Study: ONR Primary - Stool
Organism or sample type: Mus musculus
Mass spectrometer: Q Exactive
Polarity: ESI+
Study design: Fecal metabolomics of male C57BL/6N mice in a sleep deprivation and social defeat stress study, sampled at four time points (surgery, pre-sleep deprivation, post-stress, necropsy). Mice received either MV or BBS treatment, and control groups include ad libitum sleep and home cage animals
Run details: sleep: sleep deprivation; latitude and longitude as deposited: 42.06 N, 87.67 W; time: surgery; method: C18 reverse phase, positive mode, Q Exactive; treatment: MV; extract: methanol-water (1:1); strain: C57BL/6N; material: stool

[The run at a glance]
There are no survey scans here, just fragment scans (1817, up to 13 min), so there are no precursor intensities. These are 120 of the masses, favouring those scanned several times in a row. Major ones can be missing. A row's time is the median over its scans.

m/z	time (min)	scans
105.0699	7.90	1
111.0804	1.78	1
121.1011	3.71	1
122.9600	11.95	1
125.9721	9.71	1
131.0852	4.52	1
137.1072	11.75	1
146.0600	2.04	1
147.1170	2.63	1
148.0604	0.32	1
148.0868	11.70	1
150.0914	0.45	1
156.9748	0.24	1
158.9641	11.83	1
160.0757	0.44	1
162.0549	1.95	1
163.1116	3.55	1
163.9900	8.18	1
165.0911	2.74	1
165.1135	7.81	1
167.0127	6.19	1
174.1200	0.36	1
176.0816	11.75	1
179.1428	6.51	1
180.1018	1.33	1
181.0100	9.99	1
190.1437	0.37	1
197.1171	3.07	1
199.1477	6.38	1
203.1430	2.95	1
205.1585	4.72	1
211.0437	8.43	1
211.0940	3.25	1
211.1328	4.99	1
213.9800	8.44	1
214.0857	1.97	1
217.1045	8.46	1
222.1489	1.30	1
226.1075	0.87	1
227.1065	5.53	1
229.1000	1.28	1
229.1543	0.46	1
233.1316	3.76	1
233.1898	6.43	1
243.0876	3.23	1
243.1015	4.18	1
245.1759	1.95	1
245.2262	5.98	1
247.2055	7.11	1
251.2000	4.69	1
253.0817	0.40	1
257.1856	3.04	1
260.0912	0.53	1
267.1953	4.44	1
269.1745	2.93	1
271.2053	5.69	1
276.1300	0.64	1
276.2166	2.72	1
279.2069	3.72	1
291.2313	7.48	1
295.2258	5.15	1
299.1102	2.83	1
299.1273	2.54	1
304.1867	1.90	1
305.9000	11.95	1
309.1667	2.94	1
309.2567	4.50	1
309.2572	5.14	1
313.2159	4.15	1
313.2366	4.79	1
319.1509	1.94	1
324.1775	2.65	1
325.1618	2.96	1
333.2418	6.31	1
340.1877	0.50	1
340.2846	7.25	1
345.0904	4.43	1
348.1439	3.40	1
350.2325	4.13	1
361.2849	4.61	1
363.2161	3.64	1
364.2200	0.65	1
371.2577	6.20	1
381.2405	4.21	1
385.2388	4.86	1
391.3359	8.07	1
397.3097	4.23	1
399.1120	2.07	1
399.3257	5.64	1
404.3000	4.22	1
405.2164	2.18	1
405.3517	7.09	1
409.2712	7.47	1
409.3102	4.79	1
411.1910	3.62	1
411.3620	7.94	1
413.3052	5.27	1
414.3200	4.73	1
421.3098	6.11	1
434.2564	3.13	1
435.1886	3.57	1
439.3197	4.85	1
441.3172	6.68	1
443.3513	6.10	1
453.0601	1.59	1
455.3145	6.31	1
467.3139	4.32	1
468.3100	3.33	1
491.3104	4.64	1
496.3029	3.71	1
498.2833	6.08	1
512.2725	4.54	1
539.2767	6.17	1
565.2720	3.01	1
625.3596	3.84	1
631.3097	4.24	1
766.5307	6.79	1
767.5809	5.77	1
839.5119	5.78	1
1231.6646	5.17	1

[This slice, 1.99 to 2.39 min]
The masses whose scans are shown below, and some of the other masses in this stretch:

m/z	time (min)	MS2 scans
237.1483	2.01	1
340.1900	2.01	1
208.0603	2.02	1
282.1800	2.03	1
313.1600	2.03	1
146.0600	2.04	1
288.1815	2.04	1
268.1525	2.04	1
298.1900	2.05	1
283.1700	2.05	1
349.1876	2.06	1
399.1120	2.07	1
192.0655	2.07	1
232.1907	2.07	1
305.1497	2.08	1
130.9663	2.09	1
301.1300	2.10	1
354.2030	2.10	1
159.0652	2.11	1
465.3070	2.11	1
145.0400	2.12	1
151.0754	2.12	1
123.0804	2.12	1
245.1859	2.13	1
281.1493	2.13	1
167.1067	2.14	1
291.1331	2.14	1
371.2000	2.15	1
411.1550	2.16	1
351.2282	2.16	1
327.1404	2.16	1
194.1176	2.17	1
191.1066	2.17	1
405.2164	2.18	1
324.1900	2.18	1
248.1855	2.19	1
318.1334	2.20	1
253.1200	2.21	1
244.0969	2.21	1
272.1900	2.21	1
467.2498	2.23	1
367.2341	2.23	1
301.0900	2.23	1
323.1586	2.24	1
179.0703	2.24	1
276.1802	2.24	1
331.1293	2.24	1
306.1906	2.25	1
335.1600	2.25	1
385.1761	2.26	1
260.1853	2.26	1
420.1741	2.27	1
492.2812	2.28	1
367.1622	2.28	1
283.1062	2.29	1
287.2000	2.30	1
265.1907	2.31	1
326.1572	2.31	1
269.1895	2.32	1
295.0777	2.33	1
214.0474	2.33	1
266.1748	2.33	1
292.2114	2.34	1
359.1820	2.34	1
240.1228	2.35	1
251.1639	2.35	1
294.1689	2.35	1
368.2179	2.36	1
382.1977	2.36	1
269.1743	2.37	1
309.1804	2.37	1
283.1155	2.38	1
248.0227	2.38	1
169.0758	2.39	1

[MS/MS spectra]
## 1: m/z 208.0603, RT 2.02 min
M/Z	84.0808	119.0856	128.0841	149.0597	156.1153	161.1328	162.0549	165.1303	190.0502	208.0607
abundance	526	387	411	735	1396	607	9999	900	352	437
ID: Ion C10H10NO4+, likely [M+H]+ of C10H9NO4; structure open. (p = 0.72).
Assigned peaks:
m/z 149.0597 C9H9O2+ (loss of CHNO2)
m/z 162.0549 C9H8NO2+ (loss of CH2O2)
m/z 208.0607 C10H10NO4+ precursor
Structure candidates for C10H9NO4 [M+H]+, most likely first:
2-(6-hydroxy-2-oxo-1,3-dihydroindol-3-yl)acetic acid, O=C(O)CC1C(=O)Nc2cc(O)ccc21, p=0.05
2-(5,6-dihydroxy-1H-indol-3-yl)acetic acid, O=C(O)Cc1c[nH]c2cc(O)c(O)cc12, p=0.04
JS-1, O=C(O)C1Cc2cc(O)c(O)cc2C=N1, p=0.03
not listed, p=0.88

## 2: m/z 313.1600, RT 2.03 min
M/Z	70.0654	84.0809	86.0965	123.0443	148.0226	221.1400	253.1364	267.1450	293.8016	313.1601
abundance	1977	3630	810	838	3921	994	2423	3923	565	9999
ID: By mass alone: 123.0443 C7H7O2+, 86.0965 C5H12N+, 84.0809 C5H10N+, 70.0654 C4H8N+. No formula scored well. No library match.

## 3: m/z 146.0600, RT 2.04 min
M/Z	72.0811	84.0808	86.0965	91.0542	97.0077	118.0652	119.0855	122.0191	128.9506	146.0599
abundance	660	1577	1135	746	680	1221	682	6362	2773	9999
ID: Composition C9H8NO+; not identified further. A better scan would help confirm this. Much of the strong signal is not assigned to this ion.

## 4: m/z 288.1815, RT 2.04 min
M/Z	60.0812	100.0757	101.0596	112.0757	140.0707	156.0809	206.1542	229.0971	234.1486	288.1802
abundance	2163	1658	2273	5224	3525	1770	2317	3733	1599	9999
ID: Tentative composition C14H26NO5+. A better scan would help confirm this. (p = 0.77).
Assigned peaks:
m/z 60.0812 C3H10N+
m/z 100.0757 C5H10NO+
m/z 101.0596 C5H9O2+
m/z 112.0757 C6H10NO+
m/z 140.0707 C7H10NO2+
m/z 156.0809 C11H10N+
m/z 206.1542 C13H20NO+
m/z 234.1486 C14H20NO2+ (loss of 3 H2O)
m/z 288.1802 C14H26NO5+ precursor

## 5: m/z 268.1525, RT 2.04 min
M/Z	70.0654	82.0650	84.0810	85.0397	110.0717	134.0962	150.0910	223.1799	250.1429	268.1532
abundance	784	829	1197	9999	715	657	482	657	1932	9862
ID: Composition C12H23NNaO4+; not identified further. This ion alone may not settle the call.

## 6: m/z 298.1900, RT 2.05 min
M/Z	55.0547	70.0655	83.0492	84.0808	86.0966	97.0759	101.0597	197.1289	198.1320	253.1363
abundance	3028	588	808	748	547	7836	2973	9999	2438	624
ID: By mass alone: 97.0759 C5H9N2+, 86.0966 C5H12N+, 84.0808 C5H10N+, 83.0492 C5H7O+, 70.0655 C4H8N+, 55.0547 C4H7+. No formula scored well. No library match.

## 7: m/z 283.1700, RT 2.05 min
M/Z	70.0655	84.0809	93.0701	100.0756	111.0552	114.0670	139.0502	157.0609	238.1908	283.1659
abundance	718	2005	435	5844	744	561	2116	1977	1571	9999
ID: By mass alone: 93.0701 C7H9+, 84.0809 C5H10N+, 70.0655 C4H8N+. No formula scored well. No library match.

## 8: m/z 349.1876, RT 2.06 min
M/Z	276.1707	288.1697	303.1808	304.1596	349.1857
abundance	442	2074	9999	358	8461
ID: Formula candidates: C17H25N4O4+ 0.22. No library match.

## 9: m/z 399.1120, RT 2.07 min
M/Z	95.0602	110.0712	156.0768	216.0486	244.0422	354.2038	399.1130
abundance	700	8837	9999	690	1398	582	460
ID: By mass alone: 156.0768 C6H10N3O2+, 110.0712 C5H8N3+, 95.0602 C5H7N2+. Formula candidates: C19H19N4O4S+ 0.41. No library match.

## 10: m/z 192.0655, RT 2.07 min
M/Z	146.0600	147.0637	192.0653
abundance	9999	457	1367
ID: Ion C10H10NO3+, likely [M+H]+ of C10H9NO3; structure open. (p = 0.99).
Assigned peaks:
m/z 146.0600 C9H8NO+ (loss of CH2O2)
m/z 192.0653 C10H10NO3+ precursor
Structure candidates for C10H9NO3 [M+H]+, most likely first:
(2-oxo-2,3-dihydro-1H-indol-3-yl)acetic acid, O=C(O)CC1C(O)=Nc2ccccc21, p=0.22
3-oxo-2,4-dihydro-1H-quinoline-2-carboxylic acid, O=C(O)C1Nc2ccccc2CC1=O, p=0.06
2-oxo-1,2,3,4-tetrahydroquinoline-4-carboxylic acid, O=C(O)C1CC(O)=Nc2ccccc21, p=0.03
5-hydroxyindole-3-acetic acid, O=C(O)Cc1c[nH]c2ccc(O)cc12, p=0.03
not listed, p=0.66

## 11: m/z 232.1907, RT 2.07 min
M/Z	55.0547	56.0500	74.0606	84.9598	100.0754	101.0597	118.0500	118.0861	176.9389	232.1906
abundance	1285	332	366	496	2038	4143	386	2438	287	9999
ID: Tentative composition C12H26NO3+. (p = 0.58).
Assigned peaks:
m/z 55.0547 C4H7+
m/z 56.0500 C3H6N+
m/z 74.0606 C3H8NO+
m/z 100.0754 C5H10NO+
m/z 101.0597 C5H9O2+
m/z 118.0500 C4H8NO3+
m/z 118.0861 C5H12NO2+
m/z 232.1906 C12H26NO3+ precursor

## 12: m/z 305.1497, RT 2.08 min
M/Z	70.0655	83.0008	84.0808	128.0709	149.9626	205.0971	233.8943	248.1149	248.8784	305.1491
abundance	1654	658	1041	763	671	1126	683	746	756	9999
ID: Tentative composition C16H21N2O4+. A better scan would help confirm this. (p = 0.89).
Assigned peaks:
m/z 70.0655 C4H8N+
m/z 83.0008 C3HNO2+•
m/z 84.0808 C5H10N+
m/z 128.0709 C6H10NO2+
m/z 205.0971 C11H13N2O2+
m/z 248.1149 C13H16N2O3+•
m/z 305.1491 C16H21N2O4+ precursor

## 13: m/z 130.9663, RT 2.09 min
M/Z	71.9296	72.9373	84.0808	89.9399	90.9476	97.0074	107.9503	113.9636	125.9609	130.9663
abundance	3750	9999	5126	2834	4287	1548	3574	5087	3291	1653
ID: Likely inorganic or metal-containing ion. (p = 0.80)

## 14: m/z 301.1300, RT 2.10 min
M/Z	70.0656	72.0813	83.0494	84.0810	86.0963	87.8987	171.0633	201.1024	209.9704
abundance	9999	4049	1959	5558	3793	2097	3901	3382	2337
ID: By mass alone: 86.0963 C5H12N+, 84.0810 C5H10N+, 83.0494 C5H7O+, 72.0813 C4H10N+, 70.0656 C4H8N+. Formula candidates: C15H17N4O3+ 0.28. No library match.

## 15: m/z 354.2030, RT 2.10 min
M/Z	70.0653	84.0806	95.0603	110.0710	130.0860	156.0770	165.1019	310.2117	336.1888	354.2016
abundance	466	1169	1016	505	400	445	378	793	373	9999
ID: Tentative composition C17H28N3O5+. A better scan would help confirm this. (p = 0.67).
Assigned peaks:
m/z 70.0653 C4H8N+
m/z 84.0806 C5H10N+
m/z 95.0603 C5H7N2+
m/z 110.0710 C5H8N3+
m/z 130.0860 C6H12NO2+
m/z 156.0770 C6H10N3O2+
m/z 165.1019 C9H13N2O+
m/z 310.2117 C16H28N3O3+ (loss of CO2)
m/z 354.2016 C17H28N3O5+ precursor
Structure candidates for C17H27N3O5 [M+H]+, most likely first:
O=C(O)CCCCCCCCCC(=O)NC(Cc1cnc[nH]1)C(=O)O (in silico), p=0.08
CCCCCC1OC(O)CC1n1cnc(CC(NC(C)=O)C(=O)O)c1, p=0.06
not listed, p=0.86

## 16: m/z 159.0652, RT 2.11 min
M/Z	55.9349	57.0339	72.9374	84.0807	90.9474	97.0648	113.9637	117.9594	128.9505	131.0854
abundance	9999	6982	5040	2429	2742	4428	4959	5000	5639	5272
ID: By mass alone: 97.0648 C6H9O+, 57.0339 C3H5O+. No formula scored well. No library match.

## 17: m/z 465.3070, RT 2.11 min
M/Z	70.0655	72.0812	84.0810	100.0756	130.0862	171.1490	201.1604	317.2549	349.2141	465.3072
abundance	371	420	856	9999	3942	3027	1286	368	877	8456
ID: Ion C24H41N4O5+, likely [M+H]+ of C24H40N4O5; structure open. (p = 0.75).
Assigned peaks:
m/z 72.0812 C4H10N+
m/z 84.0810 C5H10N+
m/z 100.0756 C5H10NO+
m/z 130.0862 C6H12NO2+
m/z 171.1490 C9H19N2O+
m/z 201.1604 C10H21N2O2+
m/z 465.3072 C24H41N4O5+ precursor
Structure candidates for C24H40N4O5 [M+H]+, most likely first:
CC(=O)NCCCNCCCCN(CCCNC(=O)C(C)O)C(=O)CCc1ccc(O)cc1 (in silico), p=0.11
not listed, p=0.89

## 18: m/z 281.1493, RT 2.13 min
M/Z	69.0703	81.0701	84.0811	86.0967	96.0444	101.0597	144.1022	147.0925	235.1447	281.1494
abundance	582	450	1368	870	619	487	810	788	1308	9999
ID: Tentative composition C14H21N2O4+. (p = 0.75).
Assigned peaks:
m/z 69.0703 C5H9+
m/z 81.0701 C6H9+
m/z 84.0811 C5H10N+
m/z 86.0967 C5H12N+
m/z 96.0444 C5H6NO+
m/z 101.0597 C5H9O2+
m/z 144.1022 C7H14NO2+
m/z 147.0925 C9H11N2+
m/z 235.1447 C13H19N2O2+ (loss of CH2O2)
m/z 281.1494 C14H21N2O4+ precursor

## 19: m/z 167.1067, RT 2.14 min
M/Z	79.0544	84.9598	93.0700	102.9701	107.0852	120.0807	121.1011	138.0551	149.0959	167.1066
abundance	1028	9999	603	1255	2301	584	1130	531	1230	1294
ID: Composition C10H15O2+; not identified further. Much of the strong signal is not assigned to this ion.

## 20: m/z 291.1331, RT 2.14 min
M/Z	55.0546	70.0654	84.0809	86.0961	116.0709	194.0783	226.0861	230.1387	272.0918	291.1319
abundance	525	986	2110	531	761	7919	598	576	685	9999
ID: Ion C13H20N2NaO4+, likely [M+Na]+ of C13H20N2O4; structure open. (p = 0.70).
Assigned peaks:
m/z 55.0546 C4H7+
m/z 70.0654 C4H8N+
m/z 84.0809 C5H10N+
m/z 86.0961 C5H12N+
m/z 116.0709 C5H10NO2+
m/z 194.0783 C8H13NNaO3+ (loss of C5H7NO)
m/z 291.1319 C13H20N2NaO4+ precursor
Structure candidates for C13H20N2O4 [M+Na]+, most likely first:
CC(=O)N1CCCC(C(=O)N2CCCC2C(=O)O)C1, p=0.22
CC(=O)N1CCC(C(=O)N2CCCC2C(=O)O)CC1, p=0.06
not listed, p=0.72

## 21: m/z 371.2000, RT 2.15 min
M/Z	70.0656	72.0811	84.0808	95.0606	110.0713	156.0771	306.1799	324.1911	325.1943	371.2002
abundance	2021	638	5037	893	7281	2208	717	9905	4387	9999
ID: Ion C17H28N3O6+, likely [M+H]+ of C17H27N3O6; structure open. The selected precursor is its M+1 isotope peak. (p = 0.78)

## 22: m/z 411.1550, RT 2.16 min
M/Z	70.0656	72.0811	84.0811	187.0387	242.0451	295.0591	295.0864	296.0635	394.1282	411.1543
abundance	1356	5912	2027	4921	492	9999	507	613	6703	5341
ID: Precursor loses NH3 to 394.1282. Formula candidates: C22H23N2O6+ 0.88; C14H27N4O8S+ 0.09. If right, neutral C22H22N2O6, [M+H]+. Under C22H23N2O6+: fragment formulas: 394.1282 C22H20NO6+, 295.0864 C20H11N2O+, 295.0591 C17H11O5+, 242.0451 C13H8NO4+, 187.0387 C11H7O3+, 84.0811 C5H10N+, 72.0811 C4H10N+, 70.0656 C4H8N+. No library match.

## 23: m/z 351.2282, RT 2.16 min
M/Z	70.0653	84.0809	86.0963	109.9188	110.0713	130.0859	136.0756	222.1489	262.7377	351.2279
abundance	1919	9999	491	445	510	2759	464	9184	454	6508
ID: By mass alone: 110.0713 C5H8N3+, 84.0809 C5H10N+, 70.0653 C4H8N+. Formula candidates: C19H31N2O4+ 0.44. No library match.

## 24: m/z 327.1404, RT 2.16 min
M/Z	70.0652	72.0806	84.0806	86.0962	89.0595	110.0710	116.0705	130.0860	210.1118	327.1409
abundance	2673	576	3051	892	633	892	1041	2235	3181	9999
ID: By mass alone: 116.0705 C5H10NO2+, 110.0710 C5H8N3+, 89.0595 C4H9O2+, 86.0962 C5H12N+, 84.0806 C5H10N+, 72.0806 C4H10N+, 70.0652 C4H8N+. Formula candidates: C12H19N6O5+ 0.16. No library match.

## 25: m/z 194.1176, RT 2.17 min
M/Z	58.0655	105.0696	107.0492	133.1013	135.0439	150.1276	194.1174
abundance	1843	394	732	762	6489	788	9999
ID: Tentatively (4-carboxyphenyl)methyl-trimethylazanium, C[N+](C)(C)Cc1ccc(C(=O)O)cc1 or a related isomer (C11H16NO2, [M]+). (p = 0.52).
Assigned peaks:
m/z 58.0655 C3H8N+
m/z 105.0696 C8H9+ (loss of C3H7NO2)
m/z 107.0492 C7H7O+ (loss of C4H9NO)
m/z 133.1013 C10H13+ (loss of CH3NO2)
m/z 135.0439 C8H7O2+ (loss of C3H9N)
m/z 150.1276 C10H16N+ (loss of CO2)
m/z 194.1174 C11H16NO2+ precursor
Structure candidates for C11H16NO2 [M]+, most likely first:
(4-carboxyphenyl)methyl-trimethylazanium, C[N+](C)(C)Cc1ccc(C(=O)O)cc1, p=0.49
(3-carboxyphenyl)methyl-trimethylazanium, C[N+](C)(C)Cc1cccc(C(=O)O)c1, p=0.06
not listed, p=0.45

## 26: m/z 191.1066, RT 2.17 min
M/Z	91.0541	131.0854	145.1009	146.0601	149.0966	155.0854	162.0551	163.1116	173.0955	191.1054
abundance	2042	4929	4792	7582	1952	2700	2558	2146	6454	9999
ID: Composition C12H15O2+; not identified further. (p = 1.00).
Assigned peaks:
m/z 91.0541 C7H7+
m/z 131.0854 C10H11+ (loss of C2H4O2)
m/z 145.1009 C11H13+ (loss of CH2O2)
m/z 149.0966 C10H13O+ (loss of C2H2O)
m/z 155.0854 C12H11+ (loss of 2 H2O)
m/z 163.1116 C11H15O+ (loss of CO)
m/z 173.0955 C12H13O+ (loss of H2O)
m/z 191.1054 C12H15O2+ precursor

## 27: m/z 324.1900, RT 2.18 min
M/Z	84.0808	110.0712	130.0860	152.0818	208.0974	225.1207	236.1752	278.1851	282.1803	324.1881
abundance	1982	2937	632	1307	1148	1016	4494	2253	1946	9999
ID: Precursor loses C2H2O to 282.1803, CH2O2 to 278.1851. By mass alone: 152.0818 C7H10N3O+, 130.0860 C6H12NO2+, 110.0712 C5H8N3+, 84.0808 C5H10N+. Formula candidates: C16H26N3O4+ 0.36. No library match.

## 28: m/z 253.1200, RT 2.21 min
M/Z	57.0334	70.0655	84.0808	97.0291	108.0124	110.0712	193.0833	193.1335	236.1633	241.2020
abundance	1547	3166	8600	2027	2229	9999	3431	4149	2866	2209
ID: By mass alone: 110.0712 C5H8N3+, 97.0291 C5H5O2+, 84.0808 C5H10N+, 70.0655 C4H8N+, 57.0334 C3H5O+. No formula scored well. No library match.

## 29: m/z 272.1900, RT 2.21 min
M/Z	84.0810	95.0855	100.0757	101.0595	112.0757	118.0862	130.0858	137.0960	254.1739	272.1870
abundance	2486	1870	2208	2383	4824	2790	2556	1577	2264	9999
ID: By mass alone: 95.0855 C7H11+, 84.0810 C5H10N+. No formula scored well. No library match.

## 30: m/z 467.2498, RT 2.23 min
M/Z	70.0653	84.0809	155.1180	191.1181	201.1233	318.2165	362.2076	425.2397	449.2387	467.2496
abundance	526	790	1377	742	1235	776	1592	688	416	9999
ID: Ion C22H35N4O7+, likely [M+H]+ of C22H34N4O7; structure open. A better scan would help confirm this. (p = 0.71).
Assigned peaks:
m/z 70.0653 C4H8N+
m/z 84.0809 C5H10N+
m/z 155.1180 C8H15N2O+
m/z 191.1181 C11H15N2O+
m/z 201.1233 C9H17N2O3+
m/z 318.2165 C18H28N3O2+
m/z 362.2076 C19H28N3O4+
m/z 425.2397 C20H33N4O6+ (loss of C2H2O)
m/z 449.2387 C22H33N4O6+ (loss of H2O)
m/z 467.2496 C22H35N4O7+ precursor

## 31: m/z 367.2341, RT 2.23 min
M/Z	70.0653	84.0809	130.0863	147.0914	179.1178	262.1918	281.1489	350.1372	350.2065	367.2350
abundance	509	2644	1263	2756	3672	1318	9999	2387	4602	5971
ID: Ion C18H31N4O4+, likely [M+H]+ of C18H30N4O4; structure open. A better scan would help confirm this. (p = 0.72).
Assigned peaks:
m/z 70.0653 C4H8N+
m/z 84.0809 C5H10N+
m/z 130.0863 C6H12NO2+
m/z 147.0914 C9H11N2+
m/z 179.1178 C10H15N2O+
m/z 262.1918 C15H24N3O+
m/z 281.1489 C14H21N2O4+ (loss of C4H10N2)
m/z 350.2065 C18H28N3O4+ (loss of NH3)
m/z 367.2350 C18H31N4O4+ precursor

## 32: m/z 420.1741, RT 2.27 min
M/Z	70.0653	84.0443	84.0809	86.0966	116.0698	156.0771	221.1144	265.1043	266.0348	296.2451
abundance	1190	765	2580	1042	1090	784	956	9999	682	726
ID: By mass alone: 86.0966 C5H12N+, 84.0809 C5H10N+, 84.0443 C4H6NO+, 70.0653 C4H8N+. Formula candidates: C18H27N3NaO7+ 0.12. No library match.

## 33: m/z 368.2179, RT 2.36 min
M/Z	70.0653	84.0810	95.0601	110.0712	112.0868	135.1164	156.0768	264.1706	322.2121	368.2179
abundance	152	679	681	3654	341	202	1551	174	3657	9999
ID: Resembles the [M+H]+ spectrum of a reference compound (CCCCCCCC(C)NC(Cc1cnc[nH]1)C(=O)O, m/z 282.2176); the precursor differs by +C3H2O3. That gives C18H29N3O5 ([M+H]+). The scaffold is a hypothesis.
Assigned peaks:
m/z 95.0601 C5H7N2+
m/z 110.0712 C5H8N3+
m/z 112.0868 C5H10N3+
m/z 156.0768 C6H10N3O2+
m/z 322.2121 C17H28N3O3+ (loss of CH2O2)
m/z 368.2179 C18H30N3O5+ precursor

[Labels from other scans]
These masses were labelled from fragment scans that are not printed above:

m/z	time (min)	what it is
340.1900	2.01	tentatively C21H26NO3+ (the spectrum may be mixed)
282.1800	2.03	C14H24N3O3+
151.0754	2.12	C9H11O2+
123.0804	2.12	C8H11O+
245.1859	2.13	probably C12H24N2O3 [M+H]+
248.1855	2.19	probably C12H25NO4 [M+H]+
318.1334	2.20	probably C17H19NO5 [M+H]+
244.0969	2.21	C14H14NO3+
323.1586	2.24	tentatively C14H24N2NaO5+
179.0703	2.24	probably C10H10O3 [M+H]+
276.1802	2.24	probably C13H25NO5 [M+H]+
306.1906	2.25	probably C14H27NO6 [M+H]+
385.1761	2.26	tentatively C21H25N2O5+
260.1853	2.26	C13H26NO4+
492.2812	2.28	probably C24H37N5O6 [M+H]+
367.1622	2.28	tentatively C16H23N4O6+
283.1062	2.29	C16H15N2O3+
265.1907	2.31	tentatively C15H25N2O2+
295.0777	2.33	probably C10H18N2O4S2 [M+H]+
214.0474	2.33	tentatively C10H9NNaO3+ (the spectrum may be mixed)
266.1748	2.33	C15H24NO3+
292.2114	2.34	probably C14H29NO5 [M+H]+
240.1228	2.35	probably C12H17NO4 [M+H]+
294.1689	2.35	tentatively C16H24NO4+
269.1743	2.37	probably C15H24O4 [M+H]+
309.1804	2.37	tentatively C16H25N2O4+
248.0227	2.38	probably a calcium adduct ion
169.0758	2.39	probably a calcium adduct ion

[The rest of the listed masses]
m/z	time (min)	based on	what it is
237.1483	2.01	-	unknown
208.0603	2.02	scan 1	probably C10H9NO4 [M+H]+
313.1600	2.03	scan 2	unknown
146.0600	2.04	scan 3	probably C9H8NO+ (the spectrum may be mixed)
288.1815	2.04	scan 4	tentatively C14H26NO5+
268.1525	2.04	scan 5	probably C12H23NNaO4+
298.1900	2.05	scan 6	unknown
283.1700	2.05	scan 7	unknown
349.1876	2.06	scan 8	unknown
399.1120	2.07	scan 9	unknown
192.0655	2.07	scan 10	probably C10H9NO3 [M+H]+
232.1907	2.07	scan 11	tentatively C12H26NO3+
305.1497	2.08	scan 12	tentatively C16H21N2O4+
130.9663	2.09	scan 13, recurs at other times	probably an inorganic or metal-containing ion (perhaps background, or a peak's tail)
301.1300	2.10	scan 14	unknown
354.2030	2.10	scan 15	tentatively C17H28N3O5+
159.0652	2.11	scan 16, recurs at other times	unknown (perhaps background, or a peak's tail)
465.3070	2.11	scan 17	probably C24H40N4O5 [M+H]+
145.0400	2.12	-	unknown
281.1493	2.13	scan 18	tentatively C14H21N2O4+
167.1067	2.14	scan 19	probably C10H15O2+ (the spectrum may be mixed)
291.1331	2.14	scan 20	probably C13H20N2O4 [M+Na]+
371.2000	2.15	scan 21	perhaps an isotope peak of C17H28N3O6+
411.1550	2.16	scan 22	unknown
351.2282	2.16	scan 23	unknown
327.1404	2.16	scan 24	unknown
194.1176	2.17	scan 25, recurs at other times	tentatively (4-carboxyphenyl)methyl-trimethylazanium or an isomer, C11H16NO2 [M]+, usually a lab contaminant (perhaps background, or a peak's tail)
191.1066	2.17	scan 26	C12H15O2+
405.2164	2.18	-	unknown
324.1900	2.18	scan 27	unknown
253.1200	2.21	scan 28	unknown
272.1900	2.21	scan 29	unknown
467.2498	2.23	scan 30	probably C22H34N4O7 [M+H]+
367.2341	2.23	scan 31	probably C18H30N4O4 [M+H]+
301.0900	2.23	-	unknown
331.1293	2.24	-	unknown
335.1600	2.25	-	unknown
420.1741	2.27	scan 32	unknown
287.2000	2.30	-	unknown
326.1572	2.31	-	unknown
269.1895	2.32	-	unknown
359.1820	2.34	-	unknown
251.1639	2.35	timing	probably [M+H-H2O]+ of the molecule that gives 269.1743 (C15H24O4)
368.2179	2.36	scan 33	probably C18H29N3O5 [M+H]+
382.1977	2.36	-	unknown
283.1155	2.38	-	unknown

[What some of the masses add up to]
- At 2.37 min, 2 masses probably come from one molecule, C15H24O4: 269.1743 [M+H]+ and 251.1639 [M+H-H2O]+.